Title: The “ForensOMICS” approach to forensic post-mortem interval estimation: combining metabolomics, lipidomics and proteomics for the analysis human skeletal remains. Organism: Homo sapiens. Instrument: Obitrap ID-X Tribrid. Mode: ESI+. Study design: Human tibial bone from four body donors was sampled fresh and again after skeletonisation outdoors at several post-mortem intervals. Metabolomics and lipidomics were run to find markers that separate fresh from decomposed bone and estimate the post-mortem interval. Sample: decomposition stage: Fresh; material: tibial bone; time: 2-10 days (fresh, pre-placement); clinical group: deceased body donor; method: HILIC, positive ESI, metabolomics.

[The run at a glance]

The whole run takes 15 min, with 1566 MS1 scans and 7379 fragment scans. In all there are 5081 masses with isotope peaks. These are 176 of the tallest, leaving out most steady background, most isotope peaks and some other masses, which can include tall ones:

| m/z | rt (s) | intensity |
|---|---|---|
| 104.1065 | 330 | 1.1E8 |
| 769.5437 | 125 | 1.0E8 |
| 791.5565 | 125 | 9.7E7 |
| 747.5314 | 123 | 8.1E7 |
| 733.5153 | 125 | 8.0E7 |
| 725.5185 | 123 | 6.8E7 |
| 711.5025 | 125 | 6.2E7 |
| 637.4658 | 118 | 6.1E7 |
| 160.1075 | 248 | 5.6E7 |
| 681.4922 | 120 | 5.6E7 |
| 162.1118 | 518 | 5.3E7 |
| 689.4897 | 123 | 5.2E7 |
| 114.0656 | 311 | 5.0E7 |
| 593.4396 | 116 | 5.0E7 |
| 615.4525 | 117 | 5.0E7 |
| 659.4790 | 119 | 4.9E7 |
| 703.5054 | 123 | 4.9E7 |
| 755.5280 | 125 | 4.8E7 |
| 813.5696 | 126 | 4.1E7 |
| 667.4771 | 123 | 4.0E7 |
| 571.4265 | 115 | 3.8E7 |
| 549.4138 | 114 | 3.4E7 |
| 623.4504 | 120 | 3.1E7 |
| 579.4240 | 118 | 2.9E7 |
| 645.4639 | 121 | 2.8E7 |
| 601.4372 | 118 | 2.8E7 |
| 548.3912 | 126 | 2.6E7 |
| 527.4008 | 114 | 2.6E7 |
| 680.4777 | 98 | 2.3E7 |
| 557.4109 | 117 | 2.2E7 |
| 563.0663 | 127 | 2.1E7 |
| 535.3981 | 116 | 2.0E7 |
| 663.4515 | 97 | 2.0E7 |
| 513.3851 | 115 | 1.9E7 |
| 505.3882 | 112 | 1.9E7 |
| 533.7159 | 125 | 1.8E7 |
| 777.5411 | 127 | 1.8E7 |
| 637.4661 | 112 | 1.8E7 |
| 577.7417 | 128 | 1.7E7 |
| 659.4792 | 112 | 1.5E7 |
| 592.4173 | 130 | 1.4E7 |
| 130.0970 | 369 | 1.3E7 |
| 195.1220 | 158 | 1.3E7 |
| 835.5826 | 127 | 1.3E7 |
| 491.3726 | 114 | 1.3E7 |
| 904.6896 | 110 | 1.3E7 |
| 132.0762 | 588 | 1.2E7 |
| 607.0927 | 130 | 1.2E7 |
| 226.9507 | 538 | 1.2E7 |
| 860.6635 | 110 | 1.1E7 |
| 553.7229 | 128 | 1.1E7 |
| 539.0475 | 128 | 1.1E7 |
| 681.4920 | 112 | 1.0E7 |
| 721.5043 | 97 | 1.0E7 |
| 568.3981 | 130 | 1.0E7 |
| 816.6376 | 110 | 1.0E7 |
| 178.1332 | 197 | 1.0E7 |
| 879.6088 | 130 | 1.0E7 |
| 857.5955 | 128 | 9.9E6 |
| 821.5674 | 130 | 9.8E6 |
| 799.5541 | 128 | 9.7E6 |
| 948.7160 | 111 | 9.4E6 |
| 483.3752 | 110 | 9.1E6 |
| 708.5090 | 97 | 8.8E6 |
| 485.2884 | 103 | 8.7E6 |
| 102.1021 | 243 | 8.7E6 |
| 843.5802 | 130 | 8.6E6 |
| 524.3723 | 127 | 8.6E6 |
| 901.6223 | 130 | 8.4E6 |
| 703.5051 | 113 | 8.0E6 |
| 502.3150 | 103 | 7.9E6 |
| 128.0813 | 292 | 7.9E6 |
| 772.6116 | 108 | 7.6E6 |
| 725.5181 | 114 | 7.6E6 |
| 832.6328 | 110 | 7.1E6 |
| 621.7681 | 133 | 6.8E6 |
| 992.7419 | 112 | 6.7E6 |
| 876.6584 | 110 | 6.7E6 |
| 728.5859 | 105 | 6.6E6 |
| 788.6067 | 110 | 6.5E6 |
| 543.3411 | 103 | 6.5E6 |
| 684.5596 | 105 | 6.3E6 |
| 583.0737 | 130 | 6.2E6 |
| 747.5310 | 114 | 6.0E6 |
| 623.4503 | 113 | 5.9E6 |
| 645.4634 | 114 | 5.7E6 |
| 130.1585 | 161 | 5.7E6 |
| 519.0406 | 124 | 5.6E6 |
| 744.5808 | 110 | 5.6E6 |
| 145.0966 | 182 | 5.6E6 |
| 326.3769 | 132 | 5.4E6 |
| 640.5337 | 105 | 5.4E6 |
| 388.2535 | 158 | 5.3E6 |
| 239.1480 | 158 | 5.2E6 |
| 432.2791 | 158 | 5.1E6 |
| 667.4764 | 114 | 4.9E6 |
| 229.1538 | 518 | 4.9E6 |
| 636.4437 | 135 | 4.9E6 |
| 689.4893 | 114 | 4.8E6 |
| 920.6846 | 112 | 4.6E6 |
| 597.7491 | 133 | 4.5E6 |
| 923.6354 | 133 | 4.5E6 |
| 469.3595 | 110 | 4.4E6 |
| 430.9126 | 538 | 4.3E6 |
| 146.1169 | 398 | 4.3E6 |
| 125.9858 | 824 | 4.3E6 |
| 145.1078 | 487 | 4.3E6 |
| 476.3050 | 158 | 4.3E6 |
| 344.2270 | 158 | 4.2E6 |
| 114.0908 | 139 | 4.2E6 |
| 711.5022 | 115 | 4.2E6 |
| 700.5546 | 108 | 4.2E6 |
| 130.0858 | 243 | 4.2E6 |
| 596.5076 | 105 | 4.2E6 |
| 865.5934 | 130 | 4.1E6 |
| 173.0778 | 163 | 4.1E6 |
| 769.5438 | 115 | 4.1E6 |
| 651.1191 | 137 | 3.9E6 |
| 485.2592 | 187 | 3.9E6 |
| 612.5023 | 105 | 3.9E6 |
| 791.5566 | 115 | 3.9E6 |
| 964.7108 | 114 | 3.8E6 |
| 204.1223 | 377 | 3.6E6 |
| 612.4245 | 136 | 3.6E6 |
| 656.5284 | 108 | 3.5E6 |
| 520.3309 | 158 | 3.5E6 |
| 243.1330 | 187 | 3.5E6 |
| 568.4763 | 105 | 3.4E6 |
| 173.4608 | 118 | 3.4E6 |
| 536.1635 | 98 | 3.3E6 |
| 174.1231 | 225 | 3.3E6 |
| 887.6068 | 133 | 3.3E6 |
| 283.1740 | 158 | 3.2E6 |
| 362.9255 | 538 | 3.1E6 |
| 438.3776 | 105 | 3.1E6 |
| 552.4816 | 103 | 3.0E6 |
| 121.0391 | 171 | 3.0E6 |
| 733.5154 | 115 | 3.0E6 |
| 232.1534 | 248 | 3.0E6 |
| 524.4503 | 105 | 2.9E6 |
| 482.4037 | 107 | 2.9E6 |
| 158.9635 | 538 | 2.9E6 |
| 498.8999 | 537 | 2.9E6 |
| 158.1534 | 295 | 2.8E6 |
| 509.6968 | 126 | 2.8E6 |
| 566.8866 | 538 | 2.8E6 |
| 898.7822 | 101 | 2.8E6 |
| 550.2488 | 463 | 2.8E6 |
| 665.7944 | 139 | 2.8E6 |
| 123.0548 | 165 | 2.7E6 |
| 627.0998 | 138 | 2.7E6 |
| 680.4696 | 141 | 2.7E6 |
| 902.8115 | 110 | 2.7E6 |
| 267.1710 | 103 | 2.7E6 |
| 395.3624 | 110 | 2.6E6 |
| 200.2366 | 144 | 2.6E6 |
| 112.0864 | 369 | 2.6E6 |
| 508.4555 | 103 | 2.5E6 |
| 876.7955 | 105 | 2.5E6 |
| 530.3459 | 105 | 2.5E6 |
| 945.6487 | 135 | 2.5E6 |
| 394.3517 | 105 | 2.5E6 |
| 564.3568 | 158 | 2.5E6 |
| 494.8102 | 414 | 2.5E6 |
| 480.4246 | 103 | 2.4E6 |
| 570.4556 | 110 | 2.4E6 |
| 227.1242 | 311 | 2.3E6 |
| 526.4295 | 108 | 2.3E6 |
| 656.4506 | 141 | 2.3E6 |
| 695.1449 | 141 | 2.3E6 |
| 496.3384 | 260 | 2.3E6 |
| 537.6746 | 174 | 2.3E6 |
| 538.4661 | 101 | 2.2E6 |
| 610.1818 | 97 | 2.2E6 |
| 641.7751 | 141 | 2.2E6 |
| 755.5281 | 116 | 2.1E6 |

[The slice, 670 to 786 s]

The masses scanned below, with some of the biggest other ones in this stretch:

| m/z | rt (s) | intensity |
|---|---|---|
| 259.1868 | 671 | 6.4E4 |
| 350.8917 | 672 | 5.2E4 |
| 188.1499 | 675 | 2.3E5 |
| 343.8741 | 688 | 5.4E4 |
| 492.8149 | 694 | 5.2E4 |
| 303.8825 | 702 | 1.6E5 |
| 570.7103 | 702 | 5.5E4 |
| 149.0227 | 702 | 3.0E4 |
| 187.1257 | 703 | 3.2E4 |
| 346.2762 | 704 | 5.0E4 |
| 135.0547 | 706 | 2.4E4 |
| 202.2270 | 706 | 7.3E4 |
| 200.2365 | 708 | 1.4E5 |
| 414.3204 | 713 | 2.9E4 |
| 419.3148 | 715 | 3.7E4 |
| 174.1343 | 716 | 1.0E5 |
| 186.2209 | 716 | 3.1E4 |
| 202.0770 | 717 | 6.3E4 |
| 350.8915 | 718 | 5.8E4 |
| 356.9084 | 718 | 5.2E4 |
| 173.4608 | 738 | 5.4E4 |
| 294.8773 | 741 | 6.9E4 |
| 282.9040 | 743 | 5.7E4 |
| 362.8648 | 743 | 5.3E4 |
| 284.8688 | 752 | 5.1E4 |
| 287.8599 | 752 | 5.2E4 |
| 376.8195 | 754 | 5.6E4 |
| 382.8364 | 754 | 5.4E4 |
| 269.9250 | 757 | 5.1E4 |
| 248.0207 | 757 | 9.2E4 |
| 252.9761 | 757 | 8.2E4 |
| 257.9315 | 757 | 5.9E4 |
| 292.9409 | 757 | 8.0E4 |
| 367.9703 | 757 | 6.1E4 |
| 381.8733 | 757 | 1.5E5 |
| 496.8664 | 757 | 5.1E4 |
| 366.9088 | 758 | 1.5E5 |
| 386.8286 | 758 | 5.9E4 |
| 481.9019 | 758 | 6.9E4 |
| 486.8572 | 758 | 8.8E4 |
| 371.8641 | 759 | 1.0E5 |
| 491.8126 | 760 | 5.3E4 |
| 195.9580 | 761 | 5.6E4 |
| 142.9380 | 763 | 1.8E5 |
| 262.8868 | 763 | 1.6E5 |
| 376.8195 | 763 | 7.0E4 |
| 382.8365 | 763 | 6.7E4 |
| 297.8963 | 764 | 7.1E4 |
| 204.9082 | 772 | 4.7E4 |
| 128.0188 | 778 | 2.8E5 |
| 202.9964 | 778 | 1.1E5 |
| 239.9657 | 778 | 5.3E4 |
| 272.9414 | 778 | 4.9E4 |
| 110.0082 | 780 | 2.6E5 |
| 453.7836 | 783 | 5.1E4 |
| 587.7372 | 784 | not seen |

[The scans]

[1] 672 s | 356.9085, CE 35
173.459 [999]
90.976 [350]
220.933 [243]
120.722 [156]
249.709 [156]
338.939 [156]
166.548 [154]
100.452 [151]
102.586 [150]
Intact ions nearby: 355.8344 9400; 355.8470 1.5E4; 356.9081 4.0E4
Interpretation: Likely inorganic or metal-containing ion. A better scan would help confirm this.

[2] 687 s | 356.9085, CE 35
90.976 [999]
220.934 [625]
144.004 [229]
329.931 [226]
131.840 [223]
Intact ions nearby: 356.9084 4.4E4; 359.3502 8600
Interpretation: Likely inorganic or metal-containing ion.

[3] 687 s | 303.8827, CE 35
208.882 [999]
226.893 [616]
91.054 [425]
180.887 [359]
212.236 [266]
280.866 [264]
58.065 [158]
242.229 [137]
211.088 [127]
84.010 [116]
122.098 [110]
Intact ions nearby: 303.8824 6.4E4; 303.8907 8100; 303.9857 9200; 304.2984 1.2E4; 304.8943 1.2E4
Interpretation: Likely inorganic or metal-containing ion.

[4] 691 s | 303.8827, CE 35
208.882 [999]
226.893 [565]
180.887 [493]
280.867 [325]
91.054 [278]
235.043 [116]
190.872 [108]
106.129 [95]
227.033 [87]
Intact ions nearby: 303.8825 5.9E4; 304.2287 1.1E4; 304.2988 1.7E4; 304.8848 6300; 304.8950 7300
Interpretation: Likely inorganic or metal-containing ion.

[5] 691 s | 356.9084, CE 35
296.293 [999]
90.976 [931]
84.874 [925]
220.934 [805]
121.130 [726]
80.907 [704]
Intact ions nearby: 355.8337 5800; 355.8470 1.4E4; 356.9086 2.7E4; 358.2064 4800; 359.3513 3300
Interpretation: Likely inorganic or metal-containing ion.

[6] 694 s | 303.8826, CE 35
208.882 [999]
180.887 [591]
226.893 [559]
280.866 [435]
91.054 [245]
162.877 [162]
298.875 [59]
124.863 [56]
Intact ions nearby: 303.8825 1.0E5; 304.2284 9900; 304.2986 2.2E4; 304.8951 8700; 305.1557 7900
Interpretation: Likely inorganic or metal-containing ion.

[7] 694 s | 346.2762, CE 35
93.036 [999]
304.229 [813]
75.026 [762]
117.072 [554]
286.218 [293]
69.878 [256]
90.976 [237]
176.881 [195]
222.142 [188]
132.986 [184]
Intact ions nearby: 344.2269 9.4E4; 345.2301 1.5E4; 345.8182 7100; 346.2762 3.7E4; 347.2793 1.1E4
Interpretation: Ion formula probably C19H40NO2S+. A better scan would help confirm this.
Peak assignments: m/z 75.026 C3H7S+; m/z 93.036 C3H9OS+; m/z 117.072 C6H13S+; m/z 286.218 C16H32NOS+; m/z 304.229 C16H34NO2S+

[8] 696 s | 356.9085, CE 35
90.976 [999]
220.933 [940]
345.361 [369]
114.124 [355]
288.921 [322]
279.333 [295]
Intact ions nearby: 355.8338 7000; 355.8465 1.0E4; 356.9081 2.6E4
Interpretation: Likely inorganic or metal-containing ion. A better scan would help confirm this.

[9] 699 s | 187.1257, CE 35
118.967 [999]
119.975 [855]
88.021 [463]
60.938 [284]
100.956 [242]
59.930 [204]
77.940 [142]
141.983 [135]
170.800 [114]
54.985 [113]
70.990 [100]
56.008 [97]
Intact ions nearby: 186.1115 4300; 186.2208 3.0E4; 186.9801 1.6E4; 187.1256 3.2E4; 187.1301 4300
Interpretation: Ion formula C9H19N2S+; adduct and structure open. A better scan would help confirm this. Much of the strong signal is not assigned to this ion.

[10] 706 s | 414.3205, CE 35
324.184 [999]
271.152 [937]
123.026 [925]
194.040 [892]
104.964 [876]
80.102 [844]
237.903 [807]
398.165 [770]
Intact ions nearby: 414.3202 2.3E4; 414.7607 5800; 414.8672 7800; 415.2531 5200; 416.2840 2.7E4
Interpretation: Ion formula C23H44NO5+; adduct and structure open. A better scan would help confirm this. Much of the strong signal is not assigned to this ion.

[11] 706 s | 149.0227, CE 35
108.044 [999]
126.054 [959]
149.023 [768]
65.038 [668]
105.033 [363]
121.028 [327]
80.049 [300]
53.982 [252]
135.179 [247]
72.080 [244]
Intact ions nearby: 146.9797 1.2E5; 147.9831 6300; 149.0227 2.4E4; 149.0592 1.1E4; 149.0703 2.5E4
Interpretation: Ion formula C8H5O3+; adduct and structure open. May be an in-source fragment. Much of the strong signal is not assigned to this ion. The spectrum may be mixed.

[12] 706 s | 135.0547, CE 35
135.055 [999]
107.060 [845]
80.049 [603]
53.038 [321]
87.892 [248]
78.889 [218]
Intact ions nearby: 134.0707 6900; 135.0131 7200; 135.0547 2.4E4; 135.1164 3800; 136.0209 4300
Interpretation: Ion formula C7H7N2O+; adduct and structure open.
Peak assignments: m/z 53.038 C4H5+; m/z 80.049 C5H6N+; m/z 107.060 C6H7N2+; m/z 135.055 precursor
Chance of each structure: 4-(1H-imidazol-5-yl)but-3-ynal, O=CCC#Cc1cnc[nH]1 as [M+H]+ 6%; 3,5-diaminobenzoic acid, Nc1cc(N)cc(C(=O)O)c1 as [M+H-H2O]+ 5%; 5,6-dihydropyrrolo[2,3-c]pyridin-7-one, O=C1NCC=C2C=CN=C12 as [M+H]+ 4%; other 85%

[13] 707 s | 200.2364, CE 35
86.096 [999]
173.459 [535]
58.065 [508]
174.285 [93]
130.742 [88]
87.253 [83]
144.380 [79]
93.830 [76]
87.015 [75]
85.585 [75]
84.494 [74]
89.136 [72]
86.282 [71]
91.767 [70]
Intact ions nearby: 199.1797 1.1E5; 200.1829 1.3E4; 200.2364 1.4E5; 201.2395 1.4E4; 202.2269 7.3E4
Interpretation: Ion formula C13H30N+; adduct and structure open. Likely class: Organonitrogen compounds.
Peak assignments: m/z 58.065 C3H8N+; m/z 86.096 C5H12N+

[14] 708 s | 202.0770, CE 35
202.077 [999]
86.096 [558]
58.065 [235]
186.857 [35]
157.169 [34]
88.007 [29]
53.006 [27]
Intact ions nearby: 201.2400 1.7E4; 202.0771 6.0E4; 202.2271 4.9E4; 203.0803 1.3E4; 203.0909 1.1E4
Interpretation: Unknown.

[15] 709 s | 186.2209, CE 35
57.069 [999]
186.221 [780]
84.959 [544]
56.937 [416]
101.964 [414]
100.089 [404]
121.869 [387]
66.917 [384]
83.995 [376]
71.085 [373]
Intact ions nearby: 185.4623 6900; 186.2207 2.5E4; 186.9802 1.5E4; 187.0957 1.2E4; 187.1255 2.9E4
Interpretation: Ion formula C12H28N+; adduct and structure open. Much of the strong signal is not assigned to this ion.

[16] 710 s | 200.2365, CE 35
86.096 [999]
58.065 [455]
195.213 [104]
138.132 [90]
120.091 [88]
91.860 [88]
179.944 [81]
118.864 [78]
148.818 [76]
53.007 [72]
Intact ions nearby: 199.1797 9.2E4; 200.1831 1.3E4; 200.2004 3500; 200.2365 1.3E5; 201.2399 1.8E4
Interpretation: Ion formula C13H30N+; adduct and structure open. Likely class: Organonitrogen compounds.
Peak assignments: m/z 58.065 C3H8N+; m/z 86.096 C5H12N+

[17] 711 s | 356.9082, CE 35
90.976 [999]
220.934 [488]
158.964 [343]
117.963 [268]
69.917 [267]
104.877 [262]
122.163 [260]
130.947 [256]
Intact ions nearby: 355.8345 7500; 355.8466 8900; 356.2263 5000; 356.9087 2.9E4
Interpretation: Likely inorganic or metal-containing ion.

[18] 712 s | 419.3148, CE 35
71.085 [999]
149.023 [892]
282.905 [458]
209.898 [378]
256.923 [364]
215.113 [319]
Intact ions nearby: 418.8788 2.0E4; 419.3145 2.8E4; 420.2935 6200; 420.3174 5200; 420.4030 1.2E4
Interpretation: Likely formula C26H42O4 ([M+H]+, ion C26H43O4+). Likely class: Benzene and substituted derivatives.
Peak assignments: m/z 71.085 C5H11+; m/z 149.023 C8H5O3+

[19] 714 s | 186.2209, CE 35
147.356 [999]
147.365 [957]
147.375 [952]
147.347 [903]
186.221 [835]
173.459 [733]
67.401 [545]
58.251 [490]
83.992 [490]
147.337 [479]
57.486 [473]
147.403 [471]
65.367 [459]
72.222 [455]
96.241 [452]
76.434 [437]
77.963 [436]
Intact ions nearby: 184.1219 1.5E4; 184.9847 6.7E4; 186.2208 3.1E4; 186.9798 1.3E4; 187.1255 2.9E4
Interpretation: Ion formula C12H28N+; adduct and structure open. A better scan would help confirm this. Much of the strong signal is not assigned to this ion.

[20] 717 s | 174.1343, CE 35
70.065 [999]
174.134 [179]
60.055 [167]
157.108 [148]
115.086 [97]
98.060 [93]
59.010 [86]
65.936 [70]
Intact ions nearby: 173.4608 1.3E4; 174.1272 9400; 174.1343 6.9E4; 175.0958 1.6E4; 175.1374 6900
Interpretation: Likely formula C6H15N5O ([M+H]+, ion C6H16N5O+).
Peak assignments: m/z 70.065 C4H8N+; m/z 115.086 C5H11N2O+; m/z 157.108 C6H13N4O+; m/z 174.134 precursor
Chance of each structure for C6H15N5O [M+H]+: 2-amino-5-carbamimidamidopentanimidic acid, N=C(N)NCCCC(N)C(N)=O 44%; other 56%

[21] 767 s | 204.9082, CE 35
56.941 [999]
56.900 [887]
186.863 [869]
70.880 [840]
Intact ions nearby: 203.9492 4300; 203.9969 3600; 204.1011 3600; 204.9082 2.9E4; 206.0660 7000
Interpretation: Likely inorganic or metal-containing ion.

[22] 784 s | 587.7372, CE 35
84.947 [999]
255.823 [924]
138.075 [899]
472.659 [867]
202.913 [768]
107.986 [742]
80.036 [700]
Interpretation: Likely inorganic or metal-containing ion.

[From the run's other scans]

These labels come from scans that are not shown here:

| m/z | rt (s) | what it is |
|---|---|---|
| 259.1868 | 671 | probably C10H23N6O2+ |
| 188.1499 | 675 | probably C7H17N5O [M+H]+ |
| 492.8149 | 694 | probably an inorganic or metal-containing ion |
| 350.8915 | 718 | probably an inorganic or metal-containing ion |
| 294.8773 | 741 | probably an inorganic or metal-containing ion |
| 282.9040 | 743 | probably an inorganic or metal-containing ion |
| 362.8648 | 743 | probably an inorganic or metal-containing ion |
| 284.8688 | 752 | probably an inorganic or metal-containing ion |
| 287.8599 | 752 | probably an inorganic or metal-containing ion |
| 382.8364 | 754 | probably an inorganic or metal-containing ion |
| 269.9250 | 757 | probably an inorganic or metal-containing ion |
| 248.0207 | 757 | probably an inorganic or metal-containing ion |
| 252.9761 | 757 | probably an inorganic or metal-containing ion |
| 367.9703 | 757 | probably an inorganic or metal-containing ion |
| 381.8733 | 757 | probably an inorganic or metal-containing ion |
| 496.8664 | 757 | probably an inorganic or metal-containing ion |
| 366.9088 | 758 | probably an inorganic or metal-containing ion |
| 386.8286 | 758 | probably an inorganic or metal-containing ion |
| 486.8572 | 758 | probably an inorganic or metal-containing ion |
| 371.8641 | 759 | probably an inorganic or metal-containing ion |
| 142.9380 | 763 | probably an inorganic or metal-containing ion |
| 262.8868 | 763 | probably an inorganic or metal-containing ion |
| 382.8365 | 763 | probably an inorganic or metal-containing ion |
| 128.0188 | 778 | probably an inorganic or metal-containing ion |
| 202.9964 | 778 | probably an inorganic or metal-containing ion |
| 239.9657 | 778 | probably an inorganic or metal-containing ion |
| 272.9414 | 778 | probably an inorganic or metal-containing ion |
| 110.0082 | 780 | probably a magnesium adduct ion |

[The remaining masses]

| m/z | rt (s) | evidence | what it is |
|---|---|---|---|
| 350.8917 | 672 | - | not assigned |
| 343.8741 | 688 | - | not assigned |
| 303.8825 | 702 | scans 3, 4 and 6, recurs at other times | probably an inorganic or metal-containing ion (perhaps background, or a peak's tail) |
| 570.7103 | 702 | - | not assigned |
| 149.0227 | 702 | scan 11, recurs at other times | probably C8H5O3+ (the spectrum may be mixed) (perhaps background, or a peak's tail) |
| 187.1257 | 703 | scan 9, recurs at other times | probably C9H19N2S+ (the spectrum may be mixed) (perhaps background, or a peak's tail) |
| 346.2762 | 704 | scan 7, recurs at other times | tentatively C19H40NO2S+ (perhaps background, or a peak's tail) |
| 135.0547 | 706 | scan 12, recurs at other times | C7H7N2O+ (perhaps background, or a peak's tail) |
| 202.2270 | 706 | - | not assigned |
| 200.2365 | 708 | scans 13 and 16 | C13H30N+ |
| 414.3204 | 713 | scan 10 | probably C23H44NO5+ (the spectrum may be mixed) |
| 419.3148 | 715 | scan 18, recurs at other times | probably C26H42O4 [M+H]+ (perhaps background, or a peak's tail) |
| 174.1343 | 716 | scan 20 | probably C6H15N5O [M+H]+ |
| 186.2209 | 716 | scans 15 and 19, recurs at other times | probably C12H28N+ (the spectrum may be mixed) (perhaps background, or a peak's tail) |
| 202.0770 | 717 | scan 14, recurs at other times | not assigned (perhaps background, or a peak's tail) |
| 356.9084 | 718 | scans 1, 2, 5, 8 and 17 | probably an inorganic or metal-containing ion |
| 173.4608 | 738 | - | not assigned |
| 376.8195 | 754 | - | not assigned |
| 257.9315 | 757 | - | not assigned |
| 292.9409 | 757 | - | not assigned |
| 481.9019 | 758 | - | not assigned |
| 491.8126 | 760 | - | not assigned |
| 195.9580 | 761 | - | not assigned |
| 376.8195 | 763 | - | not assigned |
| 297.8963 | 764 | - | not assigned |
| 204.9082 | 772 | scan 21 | probably an inorganic or metal-containing ion |
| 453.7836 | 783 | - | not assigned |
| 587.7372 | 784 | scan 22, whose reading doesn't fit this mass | not assigned |